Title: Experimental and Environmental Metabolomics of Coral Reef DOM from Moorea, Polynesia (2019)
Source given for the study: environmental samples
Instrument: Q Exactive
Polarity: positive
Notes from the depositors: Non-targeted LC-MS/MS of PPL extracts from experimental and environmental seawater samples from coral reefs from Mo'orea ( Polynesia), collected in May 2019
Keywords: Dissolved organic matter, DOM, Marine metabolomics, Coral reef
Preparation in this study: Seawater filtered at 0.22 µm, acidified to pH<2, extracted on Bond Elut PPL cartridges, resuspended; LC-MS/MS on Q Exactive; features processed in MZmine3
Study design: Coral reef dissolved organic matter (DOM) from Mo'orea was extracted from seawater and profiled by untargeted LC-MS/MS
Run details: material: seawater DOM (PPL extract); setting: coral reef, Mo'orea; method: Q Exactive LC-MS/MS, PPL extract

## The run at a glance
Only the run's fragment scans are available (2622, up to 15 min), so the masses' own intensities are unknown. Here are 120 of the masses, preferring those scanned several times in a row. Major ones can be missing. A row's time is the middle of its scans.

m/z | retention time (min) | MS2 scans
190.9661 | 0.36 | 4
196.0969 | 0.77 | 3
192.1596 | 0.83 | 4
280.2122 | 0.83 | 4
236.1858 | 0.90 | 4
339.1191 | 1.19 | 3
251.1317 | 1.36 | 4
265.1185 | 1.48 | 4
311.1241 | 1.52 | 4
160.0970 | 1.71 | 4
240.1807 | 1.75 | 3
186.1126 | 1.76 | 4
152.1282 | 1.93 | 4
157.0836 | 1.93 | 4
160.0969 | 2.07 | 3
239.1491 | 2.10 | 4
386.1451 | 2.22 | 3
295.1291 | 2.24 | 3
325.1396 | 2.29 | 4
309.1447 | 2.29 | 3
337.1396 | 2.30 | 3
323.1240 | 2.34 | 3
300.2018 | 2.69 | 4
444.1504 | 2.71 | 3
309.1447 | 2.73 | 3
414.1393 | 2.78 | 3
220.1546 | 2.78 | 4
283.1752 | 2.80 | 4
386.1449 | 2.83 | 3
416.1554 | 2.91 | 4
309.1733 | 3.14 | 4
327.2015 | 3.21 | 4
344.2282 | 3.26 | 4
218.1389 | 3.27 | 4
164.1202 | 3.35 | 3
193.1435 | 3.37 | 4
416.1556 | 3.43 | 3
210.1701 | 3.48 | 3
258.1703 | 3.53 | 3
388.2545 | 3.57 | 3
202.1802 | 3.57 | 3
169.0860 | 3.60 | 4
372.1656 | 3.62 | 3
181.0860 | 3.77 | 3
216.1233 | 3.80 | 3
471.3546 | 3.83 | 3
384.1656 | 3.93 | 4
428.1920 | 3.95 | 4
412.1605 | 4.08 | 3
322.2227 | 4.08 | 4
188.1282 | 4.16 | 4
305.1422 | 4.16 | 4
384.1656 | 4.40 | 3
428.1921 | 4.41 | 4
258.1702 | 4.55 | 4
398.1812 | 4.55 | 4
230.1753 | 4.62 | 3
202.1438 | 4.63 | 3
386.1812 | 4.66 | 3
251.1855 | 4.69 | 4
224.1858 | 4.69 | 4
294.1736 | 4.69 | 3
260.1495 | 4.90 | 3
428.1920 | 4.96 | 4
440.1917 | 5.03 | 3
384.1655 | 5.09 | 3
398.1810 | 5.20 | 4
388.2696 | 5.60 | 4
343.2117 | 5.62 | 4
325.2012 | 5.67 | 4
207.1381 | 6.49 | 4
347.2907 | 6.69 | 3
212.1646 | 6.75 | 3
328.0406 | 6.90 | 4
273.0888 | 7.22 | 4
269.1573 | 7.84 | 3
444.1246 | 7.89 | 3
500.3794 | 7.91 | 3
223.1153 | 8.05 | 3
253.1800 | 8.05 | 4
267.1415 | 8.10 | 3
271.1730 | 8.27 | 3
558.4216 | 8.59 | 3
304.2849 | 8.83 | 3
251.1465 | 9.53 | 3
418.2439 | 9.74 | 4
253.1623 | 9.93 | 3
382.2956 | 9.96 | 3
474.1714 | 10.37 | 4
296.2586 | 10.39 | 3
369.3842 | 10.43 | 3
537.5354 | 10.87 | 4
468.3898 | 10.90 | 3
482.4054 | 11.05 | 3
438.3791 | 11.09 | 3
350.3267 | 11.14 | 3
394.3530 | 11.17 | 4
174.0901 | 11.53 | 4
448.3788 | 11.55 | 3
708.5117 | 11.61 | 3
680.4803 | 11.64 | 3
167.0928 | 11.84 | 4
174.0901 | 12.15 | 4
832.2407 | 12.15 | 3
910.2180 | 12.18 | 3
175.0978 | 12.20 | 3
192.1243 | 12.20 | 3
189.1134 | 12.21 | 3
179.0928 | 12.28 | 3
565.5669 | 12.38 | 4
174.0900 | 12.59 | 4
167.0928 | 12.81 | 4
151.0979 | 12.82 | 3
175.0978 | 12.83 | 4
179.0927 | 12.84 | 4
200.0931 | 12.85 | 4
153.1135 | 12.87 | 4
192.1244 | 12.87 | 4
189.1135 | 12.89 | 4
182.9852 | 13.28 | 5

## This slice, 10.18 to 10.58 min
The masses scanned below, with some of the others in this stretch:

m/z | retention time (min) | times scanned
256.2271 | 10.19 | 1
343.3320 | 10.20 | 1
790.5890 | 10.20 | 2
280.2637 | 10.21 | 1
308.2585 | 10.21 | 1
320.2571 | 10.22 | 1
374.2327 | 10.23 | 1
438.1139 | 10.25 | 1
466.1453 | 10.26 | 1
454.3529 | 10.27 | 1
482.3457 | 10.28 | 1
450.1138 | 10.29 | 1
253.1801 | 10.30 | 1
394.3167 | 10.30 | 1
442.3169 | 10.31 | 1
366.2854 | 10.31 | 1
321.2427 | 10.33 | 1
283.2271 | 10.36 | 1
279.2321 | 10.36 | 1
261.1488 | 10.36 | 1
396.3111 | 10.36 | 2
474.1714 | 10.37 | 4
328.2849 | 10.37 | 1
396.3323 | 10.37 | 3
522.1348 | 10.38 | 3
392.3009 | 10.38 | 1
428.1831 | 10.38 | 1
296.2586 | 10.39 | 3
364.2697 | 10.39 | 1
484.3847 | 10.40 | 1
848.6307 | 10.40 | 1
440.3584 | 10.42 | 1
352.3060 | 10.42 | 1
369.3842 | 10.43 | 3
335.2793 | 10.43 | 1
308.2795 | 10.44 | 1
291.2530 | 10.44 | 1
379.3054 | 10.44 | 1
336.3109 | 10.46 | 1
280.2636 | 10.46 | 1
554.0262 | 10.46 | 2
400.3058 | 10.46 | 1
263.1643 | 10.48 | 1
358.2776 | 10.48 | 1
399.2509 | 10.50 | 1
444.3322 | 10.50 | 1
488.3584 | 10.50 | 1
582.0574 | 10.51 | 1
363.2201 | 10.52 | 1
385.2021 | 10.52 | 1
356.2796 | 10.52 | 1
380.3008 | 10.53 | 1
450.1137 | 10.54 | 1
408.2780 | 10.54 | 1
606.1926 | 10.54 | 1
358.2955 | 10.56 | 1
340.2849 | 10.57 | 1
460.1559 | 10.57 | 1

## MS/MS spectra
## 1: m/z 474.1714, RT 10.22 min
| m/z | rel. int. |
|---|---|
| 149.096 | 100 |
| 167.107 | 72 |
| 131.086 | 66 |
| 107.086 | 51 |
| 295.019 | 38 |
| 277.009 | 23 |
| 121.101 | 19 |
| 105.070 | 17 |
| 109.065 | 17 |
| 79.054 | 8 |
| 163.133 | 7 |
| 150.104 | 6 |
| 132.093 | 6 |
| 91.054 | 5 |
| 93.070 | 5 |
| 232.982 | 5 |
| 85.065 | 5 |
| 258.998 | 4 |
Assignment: Small ions: 167.107 C10H15O2+, 163.133 C8H19O3+, 149.096 C10H13O+, 131.086 C10H11+, 121.101 C9H13+, 109.065 C7H9O+, 107.086 C8H11+, 105.070 C8H9+, 91.054 C7H7+, 79.054 C6H7+.

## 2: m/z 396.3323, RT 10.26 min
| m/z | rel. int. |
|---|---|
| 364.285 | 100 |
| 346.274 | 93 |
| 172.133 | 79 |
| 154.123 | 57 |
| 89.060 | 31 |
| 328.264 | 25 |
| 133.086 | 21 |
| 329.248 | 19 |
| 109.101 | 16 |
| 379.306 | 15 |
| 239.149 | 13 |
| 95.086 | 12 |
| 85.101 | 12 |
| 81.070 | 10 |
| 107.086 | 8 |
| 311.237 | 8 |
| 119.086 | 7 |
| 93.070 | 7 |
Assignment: Ion formula probably C20H46NO6+. This scan alone may not settle the call.
Peak formulas, by exact mass: 81.070 C6H9+ | 85.101 C6H13+ | 89.060 C4H9O2+ | 93.070 C7H9+ | 95.086 C7H11+ | 107.086 C8H11+ | 109.101 C8H13+ | 119.086 C9H11+ | 133.086 C6H13O3+ | 154.123 C9H16NO+ | 172.133 C9H18NO2+ | 239.149 C10H23O6+ | 379.306 C20H43O6+ loss of NH3

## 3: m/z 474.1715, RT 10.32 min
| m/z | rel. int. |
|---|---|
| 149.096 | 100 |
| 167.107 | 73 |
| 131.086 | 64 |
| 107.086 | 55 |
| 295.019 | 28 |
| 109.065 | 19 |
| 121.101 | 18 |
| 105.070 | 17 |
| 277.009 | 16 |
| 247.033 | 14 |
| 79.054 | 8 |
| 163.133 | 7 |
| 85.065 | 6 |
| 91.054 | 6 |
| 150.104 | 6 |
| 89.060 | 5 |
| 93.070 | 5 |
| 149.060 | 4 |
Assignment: Small ions: 167.107 C10H15O2+, 163.133 C8H19O3+, 149.096 C10H13O+, 131.086 C10H11+, 121.101 C9H13+, 109.065 C7H9O+, 107.086 C8H11+, 105.070 C8H9+, 93.070 C7H9+, 91.054 C7H7+, 89.060 C4H9O2+, 85.065 C5H9O+, 79.054 C6H7+.

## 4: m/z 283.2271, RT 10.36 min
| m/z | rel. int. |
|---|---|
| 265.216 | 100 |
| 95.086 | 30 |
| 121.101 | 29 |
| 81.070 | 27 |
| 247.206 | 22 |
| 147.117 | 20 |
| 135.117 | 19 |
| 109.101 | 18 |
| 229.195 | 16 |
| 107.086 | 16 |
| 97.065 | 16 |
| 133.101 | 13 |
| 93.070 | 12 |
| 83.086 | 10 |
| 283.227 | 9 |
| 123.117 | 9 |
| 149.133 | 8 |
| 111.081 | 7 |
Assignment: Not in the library, but it fragments like FA 18:2;O offset by -14.0157 = -CH2. Formula C17H30O3, [M+H]+. Most simply one CH2 fewer (demethylated form or lower homolog), position undetermined. Treat the relationship as a lead only.
Peak formulas, by exact mass: 81.070 C6H9+ | 83.086 C6H11+ | 93.070 C7H9+ | 95.086 C7H11+ | 97.065 C6H9O+ | 107.086 C8H11+ | 109.101 C8H13+ | 111.081 C7H11O+ | 121.101 C9H13+ | 123.117 C9H15+ | 133.101 C10H13+ | 135.117 C10H15+ | 147.117 C11H15+ | 149.133 C11H17+ | 229.195 C17H25+ loss of 3 H2O | 247.206 C17H27O+ loss of 2 H2O | 265.216 C17H29O2+ loss of H2O | 283.227 C17H31O3+ (precursor)

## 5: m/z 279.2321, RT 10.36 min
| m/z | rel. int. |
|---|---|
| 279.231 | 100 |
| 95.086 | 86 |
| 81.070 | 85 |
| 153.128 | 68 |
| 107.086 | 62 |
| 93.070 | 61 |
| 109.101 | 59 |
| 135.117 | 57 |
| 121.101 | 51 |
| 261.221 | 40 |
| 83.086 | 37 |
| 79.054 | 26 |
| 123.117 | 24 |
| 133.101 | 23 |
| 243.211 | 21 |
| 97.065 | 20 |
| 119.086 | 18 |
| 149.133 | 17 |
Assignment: Composition C18H31O2+; not identified further. Class: Fatty Acyls.
Peak formulas, by exact mass: 79.054 C6H7+ | 81.070 C6H9+ | 83.086 C6H11+ | 93.070 C7H9+ | 95.086 C7H11+ | 97.065 C6H9O+ | 107.086 C8H11+ | 109.101 C8H13+ | 119.086 C9H11+ | 121.101 C9H13+ | 123.117 C9H15+ | 133.101 C10H13+ | 135.117 C10H15+ | 149.133 C11H17+ | 153.128 C10H17O+ | 243.211 C18H27+ loss of 2 H2O | 261.221 C18H29O+ loss of H2O | 279.231 C18H31O2+ (precursor)

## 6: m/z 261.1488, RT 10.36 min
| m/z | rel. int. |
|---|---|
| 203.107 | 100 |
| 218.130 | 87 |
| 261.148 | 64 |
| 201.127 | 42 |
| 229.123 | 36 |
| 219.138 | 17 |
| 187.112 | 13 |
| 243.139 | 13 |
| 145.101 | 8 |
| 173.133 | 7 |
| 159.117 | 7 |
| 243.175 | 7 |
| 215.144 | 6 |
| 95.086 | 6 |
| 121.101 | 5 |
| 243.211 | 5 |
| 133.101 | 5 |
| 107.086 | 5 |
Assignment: Composition C16H21O3+; not identified further.
Peak formulas, by exact mass: 95.086 C7H11+ | 107.086 C8H11+ | 121.101 C9H13+ | 133.101 C10H13+ | 145.101 C11H13+ | 159.117 C12H15+ | 173.133 C13H17+ loss of C3H4O3 | 187.112 C13H15O+ loss of C3H6O2 | 201.127 C14H17O+ loss of C2H4O2 | 203.107 C13H15O2+ loss of C3H6O | 215.144 C15H19O+ loss of CH2O2 | 218.130 C14H18O2+• | 219.138 C14H19O2+ loss of C2H2O | 229.123 C15H17O2+ loss of CH4O | 243.139 C16H19O2+ loss of H2O | 261.148 C16H21O3+ (precursor)

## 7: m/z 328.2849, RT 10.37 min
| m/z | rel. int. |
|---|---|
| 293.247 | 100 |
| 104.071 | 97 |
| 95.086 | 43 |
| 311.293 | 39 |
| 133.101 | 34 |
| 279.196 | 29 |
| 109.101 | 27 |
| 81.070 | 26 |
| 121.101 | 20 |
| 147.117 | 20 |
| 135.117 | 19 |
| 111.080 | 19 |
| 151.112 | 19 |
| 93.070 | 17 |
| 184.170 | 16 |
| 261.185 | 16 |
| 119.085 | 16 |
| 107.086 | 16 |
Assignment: Composition C19H38NO3+; not identified further.
Peak formulas, by exact mass: 81.070 C6H9+ | 93.070 C7H9+ | 95.086 C7H11+ | 107.086 C8H11+ | 109.101 C8H13+ | 111.080 C7H11O+ | 119.085 C9H11+ | 121.101 C9H13+ | 133.101 C10H13+ | 135.117 C10H15+ | 147.117 C11H15+ | 151.112 C10H15O+ | 184.170 C11H22NO+ | 293.247 C19H33O2+ loss of H2O + NH3

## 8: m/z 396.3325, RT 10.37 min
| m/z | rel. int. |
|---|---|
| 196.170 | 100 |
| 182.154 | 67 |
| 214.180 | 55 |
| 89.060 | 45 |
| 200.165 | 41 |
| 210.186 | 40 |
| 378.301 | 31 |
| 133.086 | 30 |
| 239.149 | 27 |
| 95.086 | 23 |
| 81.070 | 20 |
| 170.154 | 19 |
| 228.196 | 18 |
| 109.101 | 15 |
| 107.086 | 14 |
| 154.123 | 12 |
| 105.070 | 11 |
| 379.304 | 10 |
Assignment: Ion formula probably C20H46NO6+.
Peak formulas, by exact mass: 81.070 C6H9+ | 89.060 C4H9O2+ | 95.086 C7H11+ | 105.070 C8H9+ | 107.086 C8H11+ | 109.101 C8H13+ | 133.086 C6H13O3+ | 154.123 C9H16NO+ | 170.154 C10H20NO+ | 182.154 C11H20NO+ | 196.170 C12H22NO+ | 200.165 C11H22NO2+ | 210.186 C13H24NO+ | 214.180 C12H24NO2+ | 239.149 C10H23O6+

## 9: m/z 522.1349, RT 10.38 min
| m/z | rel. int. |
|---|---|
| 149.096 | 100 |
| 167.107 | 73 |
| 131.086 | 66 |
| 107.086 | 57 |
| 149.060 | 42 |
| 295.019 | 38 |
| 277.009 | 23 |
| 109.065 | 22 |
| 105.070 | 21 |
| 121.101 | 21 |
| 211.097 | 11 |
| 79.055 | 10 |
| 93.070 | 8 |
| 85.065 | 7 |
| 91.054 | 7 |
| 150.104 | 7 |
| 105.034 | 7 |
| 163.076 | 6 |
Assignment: Small ions: 167.107 C10H15O2+, 149.096 C10H13O+, 131.086 C10H11+, 121.101 C9H13+, 109.065 C7H9O+, 107.086 C8H11+, 105.070 C8H9+, 93.070 C7H9+, 91.054 C7H7+, 85.065 C5H9O+, 79.055 C6H7+.

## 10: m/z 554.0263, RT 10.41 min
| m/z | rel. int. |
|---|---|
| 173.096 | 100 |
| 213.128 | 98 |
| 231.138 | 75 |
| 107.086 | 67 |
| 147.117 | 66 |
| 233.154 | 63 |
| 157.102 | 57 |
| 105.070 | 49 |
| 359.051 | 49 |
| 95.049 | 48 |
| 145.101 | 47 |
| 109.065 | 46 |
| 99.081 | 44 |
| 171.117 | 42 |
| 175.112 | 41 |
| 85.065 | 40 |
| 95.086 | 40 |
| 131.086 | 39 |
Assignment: Small ions: 171.117 C13H15+, 157.102 C12H13+, 147.117 C11H15+, 145.101 C11H13+, 131.086 C10H11+, 109.065 C7H9O+, 107.086 C8H11+, 105.070 C8H9+, 99.081 C6H11O+, 95.086 C7H11+, 95.049 C6H7O+, 85.065 C5H9O+.

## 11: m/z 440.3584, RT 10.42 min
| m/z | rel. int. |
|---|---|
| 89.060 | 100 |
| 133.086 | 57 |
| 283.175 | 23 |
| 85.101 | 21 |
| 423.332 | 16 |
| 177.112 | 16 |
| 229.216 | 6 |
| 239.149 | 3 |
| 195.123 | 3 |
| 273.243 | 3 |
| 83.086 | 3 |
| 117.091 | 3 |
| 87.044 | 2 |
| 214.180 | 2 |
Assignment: C22H50NO7+; most likely C22H46O7 as [M+NH4]+. No structure assigned.
Chance of each structure for C22H46O7 [M+NH4]+: CCCCCCCCCCOCCOCCOCCOCCOCCOCCO (0.45) | CC(C)CCCCCCCOCCOCCOCCOCCOCCOCCO (0.06) | other (0.49)
Peak formulas, by exact mass: 85.101 C6H13+ | 89.060 C4H9O2+ | 133.086 C6H13O3+ | 177.112 C8H17O4+ | 229.216 C14H29O2+ | 283.175 C12H27O7+ | 423.332 C22H47O7+ loss of NH3

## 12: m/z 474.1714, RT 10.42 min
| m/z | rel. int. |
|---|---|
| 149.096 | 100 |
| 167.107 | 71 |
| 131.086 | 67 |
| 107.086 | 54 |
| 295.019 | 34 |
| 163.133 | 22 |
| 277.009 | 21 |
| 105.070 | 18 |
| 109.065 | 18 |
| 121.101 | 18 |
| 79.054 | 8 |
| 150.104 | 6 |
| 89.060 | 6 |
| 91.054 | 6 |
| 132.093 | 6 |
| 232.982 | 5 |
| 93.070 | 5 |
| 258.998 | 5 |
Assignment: Small ions: 167.107 C10H15O2+, 163.133 C8H19O3+, 149.096 C10H13O+, 131.086 C10H11+, 121.101 C9H13+, 109.065 C7H9O+, 107.086 C8H11+, 105.070 C8H9+, 91.054 C7H7+, 89.060 C4H9O2+, 79.054 C6H7+.

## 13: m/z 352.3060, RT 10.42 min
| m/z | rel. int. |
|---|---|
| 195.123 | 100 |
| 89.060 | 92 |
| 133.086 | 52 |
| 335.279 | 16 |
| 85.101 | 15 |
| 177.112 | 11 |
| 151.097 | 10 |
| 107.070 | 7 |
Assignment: C18H42NO5+; most likely C18H38O5 as [M+NH4]+. No structure assigned.
Chance of each structure for C18H38O5 [M+NH4]+: 2-[2-[2-(2-decoxyethoxy)ethoxy]ethoxy]ethanol, CCCCCCCCCCOCCOCCOCCOCCO (0.37) | 2-[2-[2-[2-(8-methylnonoxy)ethoxy]ethoxy]ethoxy]ethanol, CC(C)CCCCCCCOCCOCCOCCOCCO (0.05) | other (0.58)
Peak formulas, by exact mass: 85.101 C6H13+ | 107.070 C4H11O3+ | 151.097 C6H15O4+ | 195.123 C8H19O5+ | 335.279 C18H39O5+ loss of NH3

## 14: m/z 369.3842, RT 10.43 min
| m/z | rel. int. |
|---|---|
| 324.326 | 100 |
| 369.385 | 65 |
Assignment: Likely Stearamidopropyl dimethylamine, CCCCCCCCCCCCCCCCCC(=O)NCCCN(C)C or a close isomer (C23H48N2O, [M+H]+).
Peak formulas, by exact mass: 324.326 C21H42NO+ loss of C2H7N | 369.385 C23H49N2O+ (precursor)

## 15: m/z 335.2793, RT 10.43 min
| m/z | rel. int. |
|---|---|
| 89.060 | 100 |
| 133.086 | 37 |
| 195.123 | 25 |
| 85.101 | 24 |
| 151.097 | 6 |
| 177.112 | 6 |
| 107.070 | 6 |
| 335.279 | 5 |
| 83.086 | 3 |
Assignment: Comes out with scan 13, and together they fit one molecule, C18H38O5, as [M+NH4]+ there and [M+H]+ here. The ion is then C18H39O5+.
Peak formulas, by exact mass: 85.101 C6H13+ | 107.070 C4H11O3+ | 151.097 C6H15O4+ | 195.123 C8H19O5+ | 335.279 C18H39O5+ (precursor)

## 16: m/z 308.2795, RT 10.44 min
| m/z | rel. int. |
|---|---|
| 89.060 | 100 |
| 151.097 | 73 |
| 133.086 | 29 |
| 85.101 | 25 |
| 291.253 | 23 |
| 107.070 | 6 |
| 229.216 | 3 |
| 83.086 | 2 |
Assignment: [M+NH4]+ of C16H34O4; a weak lead is 2-[2-(2-decoxyethoxy)ethoxy]ethanol, CCCCCCCCCCOCCOCCOCCO or something close to it. Class: Organooxygen compounds.
Peak formulas, by exact mass: 85.101 C6H13+ | 107.070 C4H11O3+ | 151.097 C6H15O4+ | 291.253 C16H35O4+ loss of NH3

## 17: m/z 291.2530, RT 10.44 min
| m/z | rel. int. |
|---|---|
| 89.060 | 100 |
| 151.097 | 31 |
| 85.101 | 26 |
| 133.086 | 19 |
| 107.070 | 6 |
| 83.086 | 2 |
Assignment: Appears at about the same time as scan 16, and the two masses fit one molecule, C16H34O4, as [M+NH4]+ there and [M+H]+ here. That would make the ion C16H35O4+.
Peak formulas, by exact mass: 85.101 C6H13+ | 107.070 C4H11O3+ | 151.097 C6H15O4+

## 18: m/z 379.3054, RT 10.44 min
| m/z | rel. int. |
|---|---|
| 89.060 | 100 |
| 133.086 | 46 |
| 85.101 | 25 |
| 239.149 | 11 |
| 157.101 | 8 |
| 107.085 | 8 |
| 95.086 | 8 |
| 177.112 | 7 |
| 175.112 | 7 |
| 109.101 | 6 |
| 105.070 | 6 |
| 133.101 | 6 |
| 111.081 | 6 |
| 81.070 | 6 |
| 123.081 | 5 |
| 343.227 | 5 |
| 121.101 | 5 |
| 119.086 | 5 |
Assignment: [M+H]+ of C20H42O6; a weak lead is 2-[2-[2-[2-(2-decoxyethoxy)ethoxy]ethoxy]ethoxy]ethanol, CCCCCCCCCCOCCOCCOCCOCCOCCO or something close to it.
Peak formulas, by exact mass: 81.070 C6H9+ | 85.101 C6H13+ | 89.060 C4H9O2+ | 95.086 C7H11+ | 105.070 C8H9+ | 107.085 C8H11+ | 109.101 C8H13+ | 111.081 C7H11O+ | 119.086 C9H11+ | 121.101 C9H13+ | 123.081 C8H11O+ | 133.086 C6H13O3+ | 133.101 C10H13+ | 157.101 C12H13+ | 175.112 C12H15O+ | 177.112 C8H17O4+ | 239.149 C10H23O6+

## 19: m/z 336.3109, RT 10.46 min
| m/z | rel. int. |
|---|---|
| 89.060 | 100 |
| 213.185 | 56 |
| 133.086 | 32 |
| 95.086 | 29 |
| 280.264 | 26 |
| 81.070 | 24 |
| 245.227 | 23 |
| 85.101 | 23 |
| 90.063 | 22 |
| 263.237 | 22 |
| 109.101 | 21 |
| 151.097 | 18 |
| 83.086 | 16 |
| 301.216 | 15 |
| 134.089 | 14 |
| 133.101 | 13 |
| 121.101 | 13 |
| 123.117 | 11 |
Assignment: C18H42NO4+; most likely C18H38O4 as [M+NH4]+. No structure assigned.
Peak formulas, by exact mass: 81.070 C6H9+ | 83.086 C6H11+ | 85.101 C6H13+ | 95.086 C7H11+ | 109.101 C8H13+ | 121.101 C9H13+ | 123.117 C9H15+ | 133.101 C10H13+ | 151.097 C6H15O4+

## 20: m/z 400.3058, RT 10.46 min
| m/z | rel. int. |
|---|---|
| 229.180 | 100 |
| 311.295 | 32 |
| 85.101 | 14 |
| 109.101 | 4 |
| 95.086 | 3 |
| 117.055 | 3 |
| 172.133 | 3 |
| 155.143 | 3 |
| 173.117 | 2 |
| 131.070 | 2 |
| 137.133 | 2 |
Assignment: Ion formula probably C22H42NO5+.
Peak formulas, by exact mass: 85.101 C6H13+ | 229.180 C13H25O3+ | 311.295 C20H39O2+ loss of C2H3NO3

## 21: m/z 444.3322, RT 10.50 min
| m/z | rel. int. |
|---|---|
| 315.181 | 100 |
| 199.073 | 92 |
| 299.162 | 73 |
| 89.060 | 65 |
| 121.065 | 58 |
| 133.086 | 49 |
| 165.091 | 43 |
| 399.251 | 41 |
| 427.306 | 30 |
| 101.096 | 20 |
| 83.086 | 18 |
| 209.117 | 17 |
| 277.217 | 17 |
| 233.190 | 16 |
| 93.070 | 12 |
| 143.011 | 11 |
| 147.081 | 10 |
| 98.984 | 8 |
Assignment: [M+NH4]+ of C24H42O6; a weak lead is CC(C)(C)CC(C)(C)c1ccc(OCCOCCOCCOCCOCCO)cc1 or something close to it.
Chance of each structure for C24H42O6 [M+NH4]+: CC(C)(C)CC(C)(C)c1ccc(OCCOCCOCCOCCOCCO)cc1 (0.35) | other (0.65)
Peak formulas, by exact mass: 83.086 C6H11+ | 93.070 C7H9+ | 101.096 C6H13O+ | 121.065 C8H9O+ | 147.081 C10H11O+ | 165.091 C10H13O2+ | 209.117 C12H17O3+ | 233.190 C16H25O+ | 315.181 C16H27O6+ | 427.306 C24H43O6+ loss of NH3

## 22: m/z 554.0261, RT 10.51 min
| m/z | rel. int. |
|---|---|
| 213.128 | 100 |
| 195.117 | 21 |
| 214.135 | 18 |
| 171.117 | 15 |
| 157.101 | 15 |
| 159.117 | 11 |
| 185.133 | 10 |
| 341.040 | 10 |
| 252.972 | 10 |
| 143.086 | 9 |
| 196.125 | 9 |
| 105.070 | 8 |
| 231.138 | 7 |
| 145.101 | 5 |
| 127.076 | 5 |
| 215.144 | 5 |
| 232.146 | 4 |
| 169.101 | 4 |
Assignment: Small ions: 171.117 C13H15+, 159.117 C12H15+, 157.101 C12H13+, 145.101 C11H13+, 143.086 C11H11+, 105.070 C8H9+.

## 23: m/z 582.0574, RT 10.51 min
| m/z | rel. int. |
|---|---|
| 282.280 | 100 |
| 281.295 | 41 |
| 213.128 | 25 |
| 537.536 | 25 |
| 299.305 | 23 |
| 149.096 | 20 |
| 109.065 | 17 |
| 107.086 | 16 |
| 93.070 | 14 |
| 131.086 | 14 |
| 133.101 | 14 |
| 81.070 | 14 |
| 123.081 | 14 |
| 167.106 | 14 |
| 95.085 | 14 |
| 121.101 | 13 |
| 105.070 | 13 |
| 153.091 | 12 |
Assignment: Small ions: 153.091 C9H13O2+, 149.096 C10H13O+, 133.101 C10H13+, 131.086 C10H11+, 123.081 C8H11O+, 121.101 C9H13+, 109.065 C7H9O+, 107.086 C8H11+, 105.070 C8H9+, 95.085 C7H11+, 93.070 C7H9+, 81.070 C6H9+.

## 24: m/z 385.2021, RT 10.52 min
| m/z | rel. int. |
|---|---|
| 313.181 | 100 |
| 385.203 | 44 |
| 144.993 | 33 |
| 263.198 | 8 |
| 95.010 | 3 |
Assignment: Ion formula probably C18H34NaO5S+.
Chance of each structure for C18H34O5S [M+Na]+: CCCCCCCCCCCCOC(=O)CCS(=O)CCC(=O)O (in silico) (0.13) | other (0.87)
Peak formulas, by exact mass: 144.993 C3H6NaO3S+ | 263.198 C15H28NaO2+ | 313.181 C15H30NaO3S+ loss of C3H4O2 | 385.203 C18H34NaO5S+ (precursor)

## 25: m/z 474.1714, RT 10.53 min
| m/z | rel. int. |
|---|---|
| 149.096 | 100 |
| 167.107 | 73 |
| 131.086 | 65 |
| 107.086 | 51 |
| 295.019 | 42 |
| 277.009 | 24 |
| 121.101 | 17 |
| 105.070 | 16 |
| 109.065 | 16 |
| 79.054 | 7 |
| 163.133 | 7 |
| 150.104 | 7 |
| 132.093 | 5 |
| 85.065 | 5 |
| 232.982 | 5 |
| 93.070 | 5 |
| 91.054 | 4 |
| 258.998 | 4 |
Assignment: Small ions: 167.107 C10H15O2+, 163.133 C8H19O3+, 149.096 C10H13O+, 131.086 C10H11+, 121.101 C9H13+, 109.065 C7H9O+, 107.086 C8H11+, 105.070 C8H9+, 85.065 C5H9O+, 79.054 C6H7+.

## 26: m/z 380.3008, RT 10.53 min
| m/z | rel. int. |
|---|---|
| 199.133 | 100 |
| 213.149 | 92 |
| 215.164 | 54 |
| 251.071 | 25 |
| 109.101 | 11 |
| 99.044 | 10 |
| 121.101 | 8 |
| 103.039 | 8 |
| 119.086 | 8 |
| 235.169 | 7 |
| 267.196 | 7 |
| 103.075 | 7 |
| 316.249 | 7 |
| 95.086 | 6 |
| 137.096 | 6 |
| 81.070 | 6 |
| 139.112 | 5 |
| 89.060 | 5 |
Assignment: C19H42NO6+; most likely C19H38O6 as [M+NH4]+. No structure assigned. Much of the strong signal is not assigned to this ion.

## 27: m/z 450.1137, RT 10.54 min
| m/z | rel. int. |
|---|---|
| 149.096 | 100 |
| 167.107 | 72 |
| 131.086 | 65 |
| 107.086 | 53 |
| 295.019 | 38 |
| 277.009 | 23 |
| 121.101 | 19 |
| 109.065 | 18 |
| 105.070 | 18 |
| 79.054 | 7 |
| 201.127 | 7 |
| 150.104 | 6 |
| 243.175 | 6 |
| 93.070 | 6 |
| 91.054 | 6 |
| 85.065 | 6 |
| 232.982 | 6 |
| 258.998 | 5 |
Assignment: Small ions: 167.107 C10H15O2+, 149.096 C10H13O+, 131.086 C10H11+, 121.101 C9H13+, 109.065 C7H9O+, 107.086 C8H11+, 105.070 C8H9+, 93.070 C7H9+, 91.054 C7H7+, 85.065 C5H9O+, 79.054 C6H7+. Candidate ion formulas, none certain: C15H26NNaO11P+, score 0.17.

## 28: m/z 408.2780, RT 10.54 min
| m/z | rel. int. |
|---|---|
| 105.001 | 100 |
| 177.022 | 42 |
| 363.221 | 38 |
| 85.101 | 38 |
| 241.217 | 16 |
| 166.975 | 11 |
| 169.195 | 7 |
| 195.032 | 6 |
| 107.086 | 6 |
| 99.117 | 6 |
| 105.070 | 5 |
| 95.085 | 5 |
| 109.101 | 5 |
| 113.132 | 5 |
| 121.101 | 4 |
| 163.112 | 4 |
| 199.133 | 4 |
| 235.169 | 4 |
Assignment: C20H42NO5S+; most likely C20H38O5S as [M+NH4]+. No structure assigned.
Peak formulas, by exact mass: 85.101 C6H13+ | 95.085 C7H11+ | 99.117 C7H15+ | 105.001 C3H5O2S+ | 105.070 C8H9+ | 107.086 C8H11+ | 109.101 C8H13+ | 113.132 C8H17+ | 121.101 C9H13+ | 163.112 C11H15O+ | 169.195 C12H25+ | 177.022 C6H9O4S+ | 195.032 C6H11O5S+ | 241.217 C15H29O2+ | 363.221 C18H35O5S+ loss of C2H7N

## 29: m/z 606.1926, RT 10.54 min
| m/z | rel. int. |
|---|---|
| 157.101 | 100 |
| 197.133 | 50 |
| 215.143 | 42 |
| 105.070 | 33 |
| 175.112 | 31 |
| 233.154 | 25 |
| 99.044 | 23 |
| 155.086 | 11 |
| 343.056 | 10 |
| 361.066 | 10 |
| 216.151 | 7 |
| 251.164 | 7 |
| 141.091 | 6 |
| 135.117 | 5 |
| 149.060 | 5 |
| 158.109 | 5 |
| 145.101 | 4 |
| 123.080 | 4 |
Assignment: Small ions: 157.101 C12H13+, 155.086 C12H11+, 141.091 C8H13O2+, 135.117 C10H15+, 105.070 C8H9+, 99.044 C5H7O2+. Candidate ion formulas, none certain: C23H38NNaO14P+, score 0.17.

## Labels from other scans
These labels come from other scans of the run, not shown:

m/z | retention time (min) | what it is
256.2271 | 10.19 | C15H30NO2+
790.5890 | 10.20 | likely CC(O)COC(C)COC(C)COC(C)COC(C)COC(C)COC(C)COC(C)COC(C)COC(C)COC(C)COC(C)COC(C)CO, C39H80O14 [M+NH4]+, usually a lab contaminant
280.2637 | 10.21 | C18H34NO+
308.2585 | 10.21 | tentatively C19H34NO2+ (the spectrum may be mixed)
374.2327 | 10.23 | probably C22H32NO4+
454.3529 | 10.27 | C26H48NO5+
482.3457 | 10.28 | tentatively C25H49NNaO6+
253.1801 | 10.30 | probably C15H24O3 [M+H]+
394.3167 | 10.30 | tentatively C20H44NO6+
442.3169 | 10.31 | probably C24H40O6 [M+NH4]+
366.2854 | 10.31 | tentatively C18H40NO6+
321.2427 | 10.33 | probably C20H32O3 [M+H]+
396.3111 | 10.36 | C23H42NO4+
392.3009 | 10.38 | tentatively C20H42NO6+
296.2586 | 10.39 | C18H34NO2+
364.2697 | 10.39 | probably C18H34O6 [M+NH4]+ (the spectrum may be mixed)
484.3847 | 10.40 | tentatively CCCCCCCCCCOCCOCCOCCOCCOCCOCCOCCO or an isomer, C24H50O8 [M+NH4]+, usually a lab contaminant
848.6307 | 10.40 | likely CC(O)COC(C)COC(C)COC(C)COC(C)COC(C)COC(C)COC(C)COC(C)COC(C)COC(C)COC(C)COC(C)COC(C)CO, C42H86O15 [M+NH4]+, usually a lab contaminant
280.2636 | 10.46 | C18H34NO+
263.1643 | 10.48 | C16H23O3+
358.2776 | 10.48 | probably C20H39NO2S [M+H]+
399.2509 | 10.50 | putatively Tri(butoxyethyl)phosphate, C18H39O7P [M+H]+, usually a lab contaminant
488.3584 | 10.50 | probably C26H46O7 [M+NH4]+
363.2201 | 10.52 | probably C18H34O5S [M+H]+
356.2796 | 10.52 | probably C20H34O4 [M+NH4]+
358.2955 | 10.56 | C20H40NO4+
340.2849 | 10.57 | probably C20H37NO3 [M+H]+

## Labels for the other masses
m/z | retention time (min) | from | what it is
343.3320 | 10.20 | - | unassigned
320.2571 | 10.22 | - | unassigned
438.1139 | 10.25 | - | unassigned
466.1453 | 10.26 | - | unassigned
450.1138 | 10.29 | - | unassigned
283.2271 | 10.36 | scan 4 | probably C17H30O3 [M+H]+
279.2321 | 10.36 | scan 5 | C18H31O2+
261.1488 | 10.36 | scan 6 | C16H21O3+
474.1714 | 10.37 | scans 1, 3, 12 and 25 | unassigned
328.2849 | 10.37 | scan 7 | C19H38NO3+
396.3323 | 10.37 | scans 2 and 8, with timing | probably [M+NH4]+ of the molecule that gives 379.3054 (C20H42O6), usually a lab contaminant
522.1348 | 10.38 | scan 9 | unassigned
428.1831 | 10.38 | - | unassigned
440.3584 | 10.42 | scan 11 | probably C22H46O7 [M+NH4]+, in a PEG-type series, so probably a contaminant
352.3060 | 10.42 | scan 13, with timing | probably [M+NH4]+ of the molecule that gives 335.2793 (C18H38O5)
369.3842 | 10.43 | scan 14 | likely Stearamidopropyl dimethylamine or an isomer, C23H48N2O [M+H]+, usually a lab contaminant
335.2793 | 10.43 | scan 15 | probably C18H38O5 [M+H]+
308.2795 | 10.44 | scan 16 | tentatively 2-[2-(2-decoxyethoxy)ethoxy]ethanol or an isomer, C16H34O4 [M+NH4]+, usually a lab contaminant
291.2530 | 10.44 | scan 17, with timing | probably [M+H]+ of the molecule that gives 308.2795 (tentatively 2-[2-(2-decoxyethoxy)ethoxy]ethanol or an isomer), usually a lab contaminant
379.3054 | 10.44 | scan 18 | tentatively 2-[2-[2-[2-(2-decoxyethoxy)ethoxy]ethoxy]ethoxy]ethanol or an isomer, C20H42O6 [M+H]+, usually a lab contaminant
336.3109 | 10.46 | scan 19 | probably C18H38O4 [M+NH4]+, in a PEG-type series, so probably a contaminant
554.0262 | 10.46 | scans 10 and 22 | unassigned
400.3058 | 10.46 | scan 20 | tentatively C22H42NO5+
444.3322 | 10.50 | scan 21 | tentatively CC(C)(C)CC(C)(C)c1ccc(OCCOCCOCCOCCOCCO)cc1 or an isomer, C24H42O6 [M+NH4]+, usually a lab contaminant
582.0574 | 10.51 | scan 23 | unassigned
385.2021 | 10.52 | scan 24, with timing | probably [M+Na]+ of the molecule that gives 363.2201 (C18H34O5S)
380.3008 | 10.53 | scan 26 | probably C19H38O6 [M+NH4]+ (the spectrum may be mixed)
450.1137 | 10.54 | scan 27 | unassigned
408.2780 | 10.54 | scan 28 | probably C20H38O5S [M+NH4]+
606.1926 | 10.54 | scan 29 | unassigned
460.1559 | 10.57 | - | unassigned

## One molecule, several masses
- At 10.43 min, 2 masses probably come from one molecule, C18H38O5: 335.2793 [M+H]+ and 352.3060 [M+NH4]+.
- At 10.44 min, 2 masses probably come from one molecule, tentatively 2-[2-(2-decoxyethoxy)ethoxy]ethanol or an isomer (C16H34O4), usually a lab contaminant: 308.2795 [M+NH4]+ and 291.2530 [M+H]+.
- At 10.44 min, 2 masses probably come from one molecule, tentatively 2-[2-[2-[2-(2-decoxyethoxy)ethoxy]ethoxy]ethoxy]ethanol or an isomer (C20H42O6), usually a lab contaminant: 379.3054 [M+H]+ and 396.3323 [M+NH4]+.
- At 10.52 min, 2 masses probably come from one molecule, C18H34O5S: 363.2201 [M+H]+ and 385.2021 [M+Na]+.